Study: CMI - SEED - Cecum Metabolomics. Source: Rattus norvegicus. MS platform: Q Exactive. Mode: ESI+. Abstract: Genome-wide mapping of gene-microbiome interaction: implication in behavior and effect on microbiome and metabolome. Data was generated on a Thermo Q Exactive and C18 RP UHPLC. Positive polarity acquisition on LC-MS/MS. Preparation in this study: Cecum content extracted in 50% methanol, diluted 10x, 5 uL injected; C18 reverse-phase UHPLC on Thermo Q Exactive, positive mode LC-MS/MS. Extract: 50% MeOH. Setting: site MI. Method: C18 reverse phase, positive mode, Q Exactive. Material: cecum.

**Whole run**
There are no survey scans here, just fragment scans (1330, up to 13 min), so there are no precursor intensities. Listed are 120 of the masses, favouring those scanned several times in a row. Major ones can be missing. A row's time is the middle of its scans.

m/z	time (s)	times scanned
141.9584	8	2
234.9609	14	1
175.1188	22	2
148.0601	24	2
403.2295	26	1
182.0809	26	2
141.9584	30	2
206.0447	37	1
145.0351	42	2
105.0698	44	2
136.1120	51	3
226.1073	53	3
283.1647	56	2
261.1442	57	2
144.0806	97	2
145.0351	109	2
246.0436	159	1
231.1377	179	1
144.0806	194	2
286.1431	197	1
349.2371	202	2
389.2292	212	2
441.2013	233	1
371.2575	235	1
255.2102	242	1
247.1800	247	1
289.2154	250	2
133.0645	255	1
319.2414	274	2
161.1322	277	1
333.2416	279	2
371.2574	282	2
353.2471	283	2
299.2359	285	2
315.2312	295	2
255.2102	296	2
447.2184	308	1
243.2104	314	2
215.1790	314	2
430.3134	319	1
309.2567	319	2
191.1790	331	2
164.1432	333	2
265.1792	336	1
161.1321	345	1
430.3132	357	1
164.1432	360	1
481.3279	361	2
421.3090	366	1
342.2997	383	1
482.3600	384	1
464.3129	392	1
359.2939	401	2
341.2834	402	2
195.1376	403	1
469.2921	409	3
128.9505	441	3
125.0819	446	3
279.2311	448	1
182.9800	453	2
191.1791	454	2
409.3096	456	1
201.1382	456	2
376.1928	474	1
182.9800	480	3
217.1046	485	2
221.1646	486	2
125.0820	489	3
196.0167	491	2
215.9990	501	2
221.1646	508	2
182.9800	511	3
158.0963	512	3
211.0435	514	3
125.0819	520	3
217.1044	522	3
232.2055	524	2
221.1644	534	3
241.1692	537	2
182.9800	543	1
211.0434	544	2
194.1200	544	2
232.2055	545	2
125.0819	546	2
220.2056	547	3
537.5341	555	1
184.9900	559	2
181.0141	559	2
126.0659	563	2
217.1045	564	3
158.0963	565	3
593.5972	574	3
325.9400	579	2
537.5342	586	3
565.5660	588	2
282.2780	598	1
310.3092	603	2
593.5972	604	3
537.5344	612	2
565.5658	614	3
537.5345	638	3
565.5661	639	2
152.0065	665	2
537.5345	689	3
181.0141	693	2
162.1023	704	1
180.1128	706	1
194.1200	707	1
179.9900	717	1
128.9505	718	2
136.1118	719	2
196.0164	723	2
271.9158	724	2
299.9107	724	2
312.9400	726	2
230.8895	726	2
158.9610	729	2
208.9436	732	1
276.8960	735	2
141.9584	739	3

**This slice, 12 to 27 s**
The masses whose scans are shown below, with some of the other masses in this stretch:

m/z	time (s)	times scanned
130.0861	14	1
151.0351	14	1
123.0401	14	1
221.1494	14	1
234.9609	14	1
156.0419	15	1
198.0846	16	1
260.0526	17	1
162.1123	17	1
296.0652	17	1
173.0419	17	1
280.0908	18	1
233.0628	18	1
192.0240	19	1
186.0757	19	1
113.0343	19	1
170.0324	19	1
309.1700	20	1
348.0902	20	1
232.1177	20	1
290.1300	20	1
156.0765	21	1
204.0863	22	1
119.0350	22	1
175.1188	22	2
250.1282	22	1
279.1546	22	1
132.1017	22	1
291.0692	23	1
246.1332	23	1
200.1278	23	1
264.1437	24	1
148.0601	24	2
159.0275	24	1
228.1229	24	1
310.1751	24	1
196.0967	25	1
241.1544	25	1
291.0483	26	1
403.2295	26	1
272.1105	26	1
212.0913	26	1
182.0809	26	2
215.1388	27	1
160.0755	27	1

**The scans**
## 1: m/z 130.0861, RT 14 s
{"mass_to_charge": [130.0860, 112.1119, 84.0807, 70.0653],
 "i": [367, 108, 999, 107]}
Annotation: Likely formula C6H11NO2 ([M+H]+, ion C6H12NO2+). Estimated probability 0.99. Class: Carboxylic acids and derivatives.
Fragment ions: 70.0653: C4H8N+ (loss of C2H4O2); 84.0807: C5H10N+ (loss of CH2O2); 130.0860: precursor
Ranked candidates for C6H11NO2 [M+H]+: Pipecolic acid, O=C(O)C1CCCCN1 (35%); N-Methyl-L-proline, CN1CCCC1C(=O)O (4%); other (61%)

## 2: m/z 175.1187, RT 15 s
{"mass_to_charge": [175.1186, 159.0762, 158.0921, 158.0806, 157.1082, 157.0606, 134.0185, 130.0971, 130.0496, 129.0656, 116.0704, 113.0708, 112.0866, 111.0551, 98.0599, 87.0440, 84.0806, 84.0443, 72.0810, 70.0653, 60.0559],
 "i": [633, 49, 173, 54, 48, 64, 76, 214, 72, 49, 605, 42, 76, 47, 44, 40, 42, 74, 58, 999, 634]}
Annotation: [M+H]+, C6H14N4O2, N=C(N)NCCCC(N)C(=O)O, Arginine [level 2]. Belongs to Organic acids and derivatives > Carboxylic acids and derivatives.
Fragment ions: 70.0653: C4H8N+; 72.0810: C4H10N+; 112.0866: C5H10N3+ (loss of CH5NO2); 113.0708: C5H9N2O+ (loss of CH6N2O); 116.0704: C5H10NO2+ (loss of CH5N3); 130.0971: C5H12N3O+ (loss of CH3NO); 157.1082: C6H13N4O+ (loss of H2O); 158.0921: C6H12N3O2+ (loss of NH3); 175.1186: precursor

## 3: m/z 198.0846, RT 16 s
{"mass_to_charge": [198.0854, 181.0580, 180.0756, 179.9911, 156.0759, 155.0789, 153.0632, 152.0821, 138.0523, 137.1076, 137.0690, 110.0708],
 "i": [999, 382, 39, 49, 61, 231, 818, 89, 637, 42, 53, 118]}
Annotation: C6H13N3O3, seen as [M+Na]+. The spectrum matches Citrulline, NC(=O)NCCCC(N)C(=O)O (MSI level 2). Compound class: Carboxylic acids and derivatives.
Fragment ions: 137.0690: C5H10N2NaO+ (loss of CH3NO2); 138.0523: C5H9NNaO2+ (loss of CH4N2O); 153.0632: C5H10N2NaO2+ (loss of CH3NO); 155.0789: C5H12N2NaO2+ (loss of HNCO); 181.0580: C6H10N2NaO3+ (loss of NH3); 198.0854: precursor

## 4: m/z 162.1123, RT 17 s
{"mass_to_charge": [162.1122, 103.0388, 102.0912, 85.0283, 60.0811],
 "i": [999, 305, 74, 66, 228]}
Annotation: Composition C7H16NO3+; not identified further. Estimated probability 1.00.
Fragment ions: 60.0811: C3H10N+; 85.0283: C4H5O2+; 102.0912: C5H12NO+ (loss of C2H4O2); 103.0388: C4H7O3+ (loss of C3H9N); 162.1122: precursor

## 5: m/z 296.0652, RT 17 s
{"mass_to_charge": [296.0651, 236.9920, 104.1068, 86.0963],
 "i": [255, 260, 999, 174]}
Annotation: Best structure, with high confidence: Glycero-3-phosphocholine, C[N+](C)(C)CCOP(=O)([O-])OCC(O)CO (C8H20NO6P, [M+K]+). Estimated probability 0.95.
Fragment ions: 86.0963: C5H12N+; 104.1068: C5H14NO+ choline; 236.9920: C5H11KO6P+ (loss of C3H9N); 296.0651: precursor
Ranked candidates for C8H20NO6P [M+K]+: Glycero-3-phosphocholine, C[N+](C)(C)CCOP(=O)([O-])OCC(O)CO (95%); other (5%)

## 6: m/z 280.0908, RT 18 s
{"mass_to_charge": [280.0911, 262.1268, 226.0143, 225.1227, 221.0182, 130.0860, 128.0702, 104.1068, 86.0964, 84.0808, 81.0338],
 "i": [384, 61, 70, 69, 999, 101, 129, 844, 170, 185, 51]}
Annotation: Comes out with scan 5, and the two masses fit one molecule, C8H20NO6P, as [M+K]+ there and [M+Na]+ here. Best structure, with high confidence: Glycero-3-phosphocholine, C[N+](C)(C)CCOP(=O)([O-])OCC(O)CO (C8H20NO6P, [M+Na]+). Estimated probability 0.94. Class: Glycerophospholipids.
Fragment ions: 81.0338: C5H5O+; 84.0808: C5H10N+; 86.0964: C5H12N+; 104.1068: C5H14NO+ choline; 128.0702: C6H10NO2+; 130.0860: C6H12NO2+; 221.0182: C5H11NaO6P+ (loss of C3H9N); 280.0911: precursor
Ranked candidates for C8H20NO6P [M+Na]+: Glycero-3-phosphocholine, C[N+](C)(C)CCOP(=O)([O-])OCC(O)CO (94%); other (6%)

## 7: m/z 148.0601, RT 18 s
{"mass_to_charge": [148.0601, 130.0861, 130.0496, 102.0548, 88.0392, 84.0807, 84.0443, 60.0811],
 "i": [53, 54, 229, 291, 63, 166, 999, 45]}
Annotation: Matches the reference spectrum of glutamic acid. Formula C5H9NO4, ion [M+H]+, structure O=C(O)CCC(N)C(=O)O. Compound class: Carboxylic acids and derivatives.
Fragment ions: 84.0443: C4H6NO+ (loss of CH2O2 + H2O); 102.0548: C4H8NO2+ (loss of CH2O2); 130.0496: C5H8NO3+ (loss of H2O); 148.0601: precursor

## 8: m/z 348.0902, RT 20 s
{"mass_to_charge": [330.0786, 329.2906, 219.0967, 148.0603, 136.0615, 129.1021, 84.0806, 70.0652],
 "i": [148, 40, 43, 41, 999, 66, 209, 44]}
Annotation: Losses from the precursor: H2O to 330.0786. Low-mass fragments fit 136.0615 C5H6N5+, 129.1021 C6H13N2O+, 84.0806 C5H10N+. Commonly read as 136.0615 (protonated adenine), 84.0806 (lysine or pipecolate immonium), though other structures fit. Candidate ion formulas, none certain: C12H15N5NaO6+ 0.09. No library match.

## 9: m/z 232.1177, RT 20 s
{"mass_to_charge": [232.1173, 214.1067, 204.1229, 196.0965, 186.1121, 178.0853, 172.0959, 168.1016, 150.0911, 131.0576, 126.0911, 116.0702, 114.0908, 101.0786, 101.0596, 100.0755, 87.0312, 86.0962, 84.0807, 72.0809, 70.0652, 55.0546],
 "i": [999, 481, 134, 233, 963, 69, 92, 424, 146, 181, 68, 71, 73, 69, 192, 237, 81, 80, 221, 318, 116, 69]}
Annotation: Composition C10H18NO5+; not identified further. Estimated probability 0.99. Class: Carboxylic acids and derivatives.
Fragment ions: 55.0546: C4H7+; 70.0652: C4H8N+; 72.0809: C4H10N+; 84.0807: C5H10N+; 86.0962: C5H12N+; 100.0755: C5H10NO+; 101.0596: C5H9O2+; 114.0908: C6H12NO+; 116.0702: C5H10NO2+; 126.0911: C7H12NO+; 150.0911: C9H12NO+; 168.1016: C9H14NO2+ (loss of CH2O2 + H2O); 172.0959: C8H14NO3+ (loss of C2H4O2); 178.0853: C10H12NO2+ (loss of 3 H2O); 186.1121: C9H16NO3+ (loss of CH2O2); 196.0965: C10H14NO3+ (loss of 2 H2O); 204.1229: C9H18NO4+ (loss of CO); 214.1067: C10H16NO4+ (loss of H2O); 232.1173: precursor

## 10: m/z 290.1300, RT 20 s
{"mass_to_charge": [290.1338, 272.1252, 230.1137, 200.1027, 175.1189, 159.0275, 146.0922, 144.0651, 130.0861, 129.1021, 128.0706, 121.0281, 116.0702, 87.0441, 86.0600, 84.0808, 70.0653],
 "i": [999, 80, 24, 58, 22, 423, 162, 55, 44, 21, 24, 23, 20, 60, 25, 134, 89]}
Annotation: Low-mass fragments fit 87.0441 C4H7O2+, 86.0600 C4H8NO+, 84.0808 C5H10N+, 70.0653 C4H8N+. Commonly read as 84.0808 (lysine or pipecolate immonium), 70.0653 (proline immonium), though other structures fit. No formula scored well. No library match.

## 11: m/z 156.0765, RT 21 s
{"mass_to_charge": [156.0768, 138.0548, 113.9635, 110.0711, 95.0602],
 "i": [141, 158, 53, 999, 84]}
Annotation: Best structure, with high confidence: histidine, NC(Cc1c[nH]cn1)C(=O)O (C6H9N3O2, [M+H]+). Estimated probability 0.94. Class: Carboxylic acids and derivatives.
Fragment ions: 95.0602: C5H7N2+ (loss of CH3NO2); 110.0711: C5H8N3+ histidine immonium; 156.0768: precursor
Ranked candidates for C6H9N3O2 [M+H]+: histidine, NC(Cc1c[nH]cn1)C(=O)O (94%); other (6%)

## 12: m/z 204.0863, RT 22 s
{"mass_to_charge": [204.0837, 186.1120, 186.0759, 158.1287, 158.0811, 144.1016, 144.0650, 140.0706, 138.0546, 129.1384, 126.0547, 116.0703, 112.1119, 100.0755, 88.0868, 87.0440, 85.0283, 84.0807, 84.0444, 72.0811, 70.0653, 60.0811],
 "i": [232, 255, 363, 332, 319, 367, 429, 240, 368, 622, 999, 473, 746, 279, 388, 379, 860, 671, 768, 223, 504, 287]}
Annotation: Composition C8H14NO5+; not identified further. Estimated probability 0.99.
Fragment ions: 60.0811: C3H10N+; 70.0653: C4H8N+; 72.0811: C4H10N+; 84.0444: C4H6NO+; 84.0807: C5H10N+; 85.0283: C4H5O2+; 87.0440: C4H7O2+; 100.0755: C5H10NO+; 116.0703: C5H10NO2+ (loss of C3H4O3); 126.0547: C6H8NO2+ (loss of C2H6O3); 138.0546: C7H8NO2+; 140.0706: C7H10NO2+ (loss of CH2O2 + H2O); 144.0650: C6H10NO3+ (loss of C2H4O2); 158.0811: C7H12NO3+ (loss of CH2O2); 186.0759: C8H12NO4+ (loss of H2O)

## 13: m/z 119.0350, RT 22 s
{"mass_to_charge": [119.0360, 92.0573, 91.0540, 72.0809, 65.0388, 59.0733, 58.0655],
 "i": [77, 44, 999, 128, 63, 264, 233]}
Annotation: Composition C5H3N4+; not identified further. Another ion of the same compound would help confirm this.

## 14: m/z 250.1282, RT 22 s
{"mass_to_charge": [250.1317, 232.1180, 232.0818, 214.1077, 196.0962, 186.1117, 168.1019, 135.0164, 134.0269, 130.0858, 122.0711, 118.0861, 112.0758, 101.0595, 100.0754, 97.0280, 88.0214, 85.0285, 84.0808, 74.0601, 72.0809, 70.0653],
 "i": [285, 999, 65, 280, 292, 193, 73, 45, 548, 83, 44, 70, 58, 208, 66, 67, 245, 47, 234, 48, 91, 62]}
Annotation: Likely formula C10H19NO6 ([M+H]+, ion C10H20NO6+). Estimated probability 0.90.
Fragment ions: 70.0653: C4H8N+; 72.0809: C4H10N+; 74.0601: C3H8NO+; 84.0808: C5H10N+; 85.0285: C4H5O2+; 97.0280: C5H5O2+; 100.0754: C5H10NO+; 101.0595: C5H9O2+; 112.0758: C6H10NO+; 118.0861: C5H12NO2+; 130.0858: C6H12NO2+; 168.1019: C9H14NO2+; 186.1117: C9H16NO3+ (loss of CH2O2 + H2O); 196.0962: C10H14NO3+ (loss of 3 H2O); 214.1077: C10H16NO4+ (loss of 2 H2O); 232.1180: C10H18NO5+ (loss of H2O)
Ranked candidates for C10H19NO6 [M+H]+: CC(C)C(NCC(=O)C(O)C(O)CO)C(=O)O (7%); CC(C)C(NCC1(O)OCC(O)C1O)C(=O)O (in silico) (7%); other (86%)

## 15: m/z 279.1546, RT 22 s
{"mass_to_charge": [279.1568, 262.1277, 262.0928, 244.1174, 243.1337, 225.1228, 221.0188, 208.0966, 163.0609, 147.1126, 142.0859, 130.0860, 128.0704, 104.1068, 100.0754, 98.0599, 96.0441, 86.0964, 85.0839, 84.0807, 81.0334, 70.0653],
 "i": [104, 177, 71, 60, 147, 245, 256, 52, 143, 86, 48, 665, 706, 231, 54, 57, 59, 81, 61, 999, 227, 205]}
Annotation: Likely formula C11H22N2O6 ([M+H]+, ion C11H23N2O6+). Estimated probability 0.96. Class: Carboxylic acids and derivatives.
Fragment ions: 70.0653: C4H8N+; 81.0334: C5H5O+; 84.0807: C5H10N+; 86.0964: C5H12N+; 96.0441: C5H6NO+; 98.0599: C5H8NO+; 100.0754: C5H10NO+; 104.1068: C5H14NO+; 128.0704: C6H10NO2+; 130.0860: C6H12NO2+; 142.0859: C7H12NO2+; 147.1126: C6H15N2O2+; 208.0966: C11H14NO3+; 225.1228: C11H17N2O3+ (loss of 3 H2O); 243.1337: C11H19N2O4+ (loss of 2 H2O); 244.1174: C11H18NO5+ (loss of H2O + NH3); 262.1277: C11H20NO6+ (loss of NH3); 279.1568: precursor
Ranked candidates for C11H22N2O6 [M+H]+: NC(CCCCNCC(=O)C(O)C(O)CO)C(=O)O (40%); NC(CCCCNCC1(O)OCC(O)C1O)C(=O)O (23%); other (37%)

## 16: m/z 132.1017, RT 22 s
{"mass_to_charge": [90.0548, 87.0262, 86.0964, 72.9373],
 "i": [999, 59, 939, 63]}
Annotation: Tentatively Leucine, CC(C)CC(N)C(=O)O or a related isomer (C6H13NO2, [M+H]+). Estimated probability 0.54. Class: Carboxylic acids and derivatives.
Fragment ions: 86.0964: C5H12N+ (loss of CH2O2); 90.0548: C3H8NO2+ (loss of C3H6)

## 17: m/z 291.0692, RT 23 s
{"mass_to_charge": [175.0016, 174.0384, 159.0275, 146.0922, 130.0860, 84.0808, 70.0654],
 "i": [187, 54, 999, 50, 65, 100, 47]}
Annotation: Likely Inosine, O=c1nc[nH]c2c1ncn2C1OC(CO)C(O)C1O (C10H12N4O5, [M+Na]+). Estimated probability 0.80. Class: Purine nucleosides.
Fragment ions: 70.0654: C4H8N+; 84.0808: C5H10N+; 159.0275: C5H4N4NaO+
Ranked candidates for C10H12N4O5 [M+Na]+: Inosine, O=c1nc[nH]c2c1ncn2C1OC(CO)C(O)C1O (80%); other (20%)

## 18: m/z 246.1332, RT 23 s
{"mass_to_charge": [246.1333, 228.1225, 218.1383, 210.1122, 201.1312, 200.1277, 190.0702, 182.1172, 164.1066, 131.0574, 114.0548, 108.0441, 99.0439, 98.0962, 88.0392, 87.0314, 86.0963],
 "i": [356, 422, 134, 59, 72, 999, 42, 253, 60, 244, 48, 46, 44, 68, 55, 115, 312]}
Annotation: Composition C11H20NO5+; not identified further. Estimated probability 1.00. Class: Carboxylic acids and derivatives.
Fragment ions: 86.0963: C5H12N+; 88.0392: C3H6NO2+; 98.0962: C6H12N+; 99.0439: C5H7O2+; 108.0441: C6H6NO+; 114.0548: C5H8NO2+; 164.1066: C10H14NO+; 182.1172: C10H16NO2+ (loss of CH2O2 + H2O); 190.0702: C7H12NO5+ (loss of C4H8); 200.1277: C10H18NO3+ (loss of CH2O2); 210.1122: C11H16NO3+ (loss of 2 H2O); 218.1383: C10H20NO4+ (loss of CO); 228.1225: C11H18NO4+ (loss of H2O); 246.1333: precursor

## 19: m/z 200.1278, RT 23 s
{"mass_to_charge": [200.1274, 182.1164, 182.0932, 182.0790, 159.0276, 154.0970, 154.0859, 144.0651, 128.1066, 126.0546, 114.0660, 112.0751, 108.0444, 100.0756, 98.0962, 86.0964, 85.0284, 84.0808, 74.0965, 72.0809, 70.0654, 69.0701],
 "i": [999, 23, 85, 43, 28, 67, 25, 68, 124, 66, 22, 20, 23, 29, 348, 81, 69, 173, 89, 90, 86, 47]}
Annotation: Composition C10H18NO3+; not identified further. Estimated probability 0.99.
Fragment ions: 69.0701: C5H9+; 70.0654: C4H8N+; 72.0809: C4H10N+; 74.0965: C4H12N+; 84.0808: C5H10N+; 85.0284: C4H5O2+; 86.0964: C5H12N+; 98.0962: C6H12N+; 100.0756: C5H10NO+; 108.0444: C6H6NO+; 112.0751: C6H10NO+ (loss of C4H8O2); 126.0546: C6H8NO2+ (loss of C4H10O); 128.1066: C7H14NO+ (loss of C3H4O2); 144.0651: C6H10NO3+ (loss of C4H8); 154.0859: C8H12NO2+ (loss of C2H6O); 182.0932: C10H14O3+•; 182.1164: C10H16NO2+ (loss of H2O); 200.1274: precursor

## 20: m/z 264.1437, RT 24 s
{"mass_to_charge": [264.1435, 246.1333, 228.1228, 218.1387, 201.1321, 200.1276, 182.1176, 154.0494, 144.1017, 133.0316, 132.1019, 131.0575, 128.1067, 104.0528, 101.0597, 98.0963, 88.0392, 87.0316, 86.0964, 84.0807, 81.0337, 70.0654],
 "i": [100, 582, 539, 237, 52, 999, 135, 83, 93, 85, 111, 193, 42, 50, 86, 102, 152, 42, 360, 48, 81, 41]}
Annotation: Likely formula C11H21NO6 ([M+H]+, ion C11H22NO6+). Estimated probability 0.96. Class: Carboxylic acids and derivatives.
Fragment ions: 70.0654: C4H8N+; 81.0337: C5H5O+; 84.0807: C5H10N+; 86.0964: C5H12N+; 88.0392: C3H6NO2+; 98.0963: C6H12N+; 101.0597: C5H9O2+; 128.1067: C7H14NO+; 132.1019: C6H14NO2+; 144.1017: C7H14NO2+; 182.1176: C10H16NO2+; 200.1276: C10H18NO3+ (loss of CH2O2 + H2O); 218.1387: C10H20NO4+ (loss of CH2O2); 228.1228: C11H18NO4+ (loss of 2 H2O); 246.1333: C11H20NO5+ (loss of H2O); 264.1435: precursor
Ranked candidates for C11H21NO6 [M+H]+: CC(C)CC(NCC(=O)C(O)C(O)CO)C(=O)O (19%); CC(C)CC(NCC1(O)OCC(O)C1O)C(=O)O (in silico) (6%); other (75%)

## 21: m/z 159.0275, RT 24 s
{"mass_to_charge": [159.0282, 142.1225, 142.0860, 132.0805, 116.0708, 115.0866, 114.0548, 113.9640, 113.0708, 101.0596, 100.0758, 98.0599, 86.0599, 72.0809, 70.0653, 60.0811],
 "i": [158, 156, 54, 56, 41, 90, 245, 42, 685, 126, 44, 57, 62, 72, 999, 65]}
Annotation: Composition C5H4N4NaO+; not identified further. Possibly formed in the source. Much of the strong signal is not assigned to this ion.

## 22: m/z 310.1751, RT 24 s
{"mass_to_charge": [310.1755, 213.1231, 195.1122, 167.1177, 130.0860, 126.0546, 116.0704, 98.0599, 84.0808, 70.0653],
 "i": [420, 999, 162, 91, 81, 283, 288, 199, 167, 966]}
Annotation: Likely Pro-Pro-Pro, O=C(O)C1CCCN1C(=O)C1CCCN1C(=O)C1CCCN1 or a close isomer (C15H23N3O4, [M+H]+). Estimated probability 0.78. Class: Polypeptides.
Fragment ions: 70.0653: C4H8N+; 84.0808: C5H10N+; 98.0599: C5H8NO+; 116.0704: C5H10NO2+; 126.0546: C6H8NO2+; 130.0860: C6H12NO2+; 167.1177: C9H15N2O+; 195.1122: C10H15N2O2+; 213.1231: C10H17N2O3+ (loss of C5H7NO); 310.1755: precursor

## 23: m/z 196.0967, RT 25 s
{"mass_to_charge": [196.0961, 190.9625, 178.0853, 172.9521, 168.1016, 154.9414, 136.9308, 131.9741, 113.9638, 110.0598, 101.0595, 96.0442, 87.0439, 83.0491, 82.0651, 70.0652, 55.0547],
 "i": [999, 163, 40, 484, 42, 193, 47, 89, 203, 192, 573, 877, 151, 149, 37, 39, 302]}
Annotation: Composition C10H14NO3+; not identified further. Estimated probability 0.99.
Fragment ions: 55.0547: C4H7+; 70.0652: C4H8N+; 82.0651: C5H8N+; 83.0491: C5H7O+; 87.0439: C4H7O2+; 96.0442: C5H6NO+; 101.0595: C5H9O2+ (loss of C5H5NO); 110.0598: C6H8NO+ (loss of C4H6O2); 168.1016: C9H14NO2+ (loss of CO); 178.0853: C10H12NO2+ (loss of H2O); 196.0961: precursor

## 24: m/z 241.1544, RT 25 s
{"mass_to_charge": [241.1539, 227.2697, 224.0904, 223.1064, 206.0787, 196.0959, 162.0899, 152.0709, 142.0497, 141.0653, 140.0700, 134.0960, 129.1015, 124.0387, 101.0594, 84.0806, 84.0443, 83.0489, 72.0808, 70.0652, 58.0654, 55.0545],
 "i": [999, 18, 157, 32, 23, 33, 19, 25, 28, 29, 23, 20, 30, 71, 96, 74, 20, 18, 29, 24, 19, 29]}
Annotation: Best ion formula, uncertain: C12H21N2O3+. This scan alone may not settle the call. Estimated probability 0.73.
Fragment ions: 55.0545: C4H7+; 58.0654: C3H8N+; 70.0652: C4H8N+; 72.0808: C4H10N+; 83.0489: C5H7O+; 84.0443: C4H6NO+; 84.0806: C5H10N+; 101.0594: C5H9O2+; 124.0387: C6H6NO2+; 129.1015: C6H13N2O+; 134.0960: C9H12N+; 140.0700: C7H10NO2+; 141.0653: C6H9N2O2+; 142.0497: C6H8NO3+ (loss of C6H13N); 152.0709: C8H10NO2+ (loss of C4H11NO); 196.0959: C10H14NO3+ (loss of C2H7N); 241.1539: precursor

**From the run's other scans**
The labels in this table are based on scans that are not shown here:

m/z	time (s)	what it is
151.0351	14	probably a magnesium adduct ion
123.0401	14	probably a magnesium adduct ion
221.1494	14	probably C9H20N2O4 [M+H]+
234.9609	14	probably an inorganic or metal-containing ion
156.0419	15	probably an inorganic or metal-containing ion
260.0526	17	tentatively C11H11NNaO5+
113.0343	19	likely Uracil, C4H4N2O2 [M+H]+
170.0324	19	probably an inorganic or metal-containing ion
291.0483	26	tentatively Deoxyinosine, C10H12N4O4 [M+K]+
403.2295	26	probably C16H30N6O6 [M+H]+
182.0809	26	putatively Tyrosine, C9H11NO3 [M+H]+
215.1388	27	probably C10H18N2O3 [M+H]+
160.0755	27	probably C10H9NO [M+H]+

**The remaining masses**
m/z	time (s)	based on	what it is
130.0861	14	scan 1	probably C6H11NO2 [M+H]+
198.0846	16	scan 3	putatively Citrulline, C6H13N3O3 [M+Na]+
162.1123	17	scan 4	C7H16NO3+
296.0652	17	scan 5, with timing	probably [M+K]+ of the molecule that gives 280.0908 (Glycero-3-phosphocholine)
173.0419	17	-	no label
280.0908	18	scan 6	Glycero-3-phosphocholine, C8H20NO6P [M+Na]+
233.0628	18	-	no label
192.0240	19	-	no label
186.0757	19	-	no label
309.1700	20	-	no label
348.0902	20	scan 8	no label
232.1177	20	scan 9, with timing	probably [M+H-H2O]+ of the molecule that gives 250.1282 (C10H19NO6)
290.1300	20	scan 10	no label
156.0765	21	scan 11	histidine, C6H9N3O2 [M+H]+
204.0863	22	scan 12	C8H14NO5+
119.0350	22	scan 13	probably C5H3N4+
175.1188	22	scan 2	putatively Arginine, C6H14N4O2 [M+H]+
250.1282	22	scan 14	probably C10H19NO6 [M+H]+
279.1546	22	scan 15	probably C11H22N2O6 [M+H]+
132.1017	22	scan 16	tentatively Leucine or an isomer, C6H13NO2 [M+H]+
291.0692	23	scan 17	likely Inosine, C10H12N4O5 [M+Na]+
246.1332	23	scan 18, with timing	probably [M+H-H2O]+ of the molecule that gives 264.1437 (C11H21NO6)
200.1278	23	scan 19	C10H18NO3+
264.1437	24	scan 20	probably C11H21NO6 [M+H]+
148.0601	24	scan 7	putatively glutamic acid, C5H9NO4 [M+H]+
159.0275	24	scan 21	probably C5H4N4NaO+ (the spectrum may be mixed)
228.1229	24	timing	probably [M+H-2H2O]+ of the molecule that gives 264.1437 (C11H21NO6)
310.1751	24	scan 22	likely Pro-Pro-Pro or an isomer, C15H23N3O4 [M+H]+
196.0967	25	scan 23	C10H14NO3+
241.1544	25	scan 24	tentatively C12H21N2O3+
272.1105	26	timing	probably [M+Na]+ of the molecule that gives 250.1282 (C10H19NO6)
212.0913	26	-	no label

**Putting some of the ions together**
- At 18 s, 2 masses probably come from one molecule, Glycero-3-phosphocholine (C8H20NO6P): 280.0908 [M+Na]+ and 296.0652 [M+K]+.
- At 22 s, 3 masses probably come from one molecule, C10H19NO6: 250.1282 [M+H]+, 272.1105 [M+Na]+ and 232.1177 [M+H-H2O]+.
- At 24 s, 3 masses probably come from one molecule, C11H21NO6: 264.1437 [M+H]+, 246.1332 [M+H-H2O]+ and 228.1229 [M+H-2H2O]+.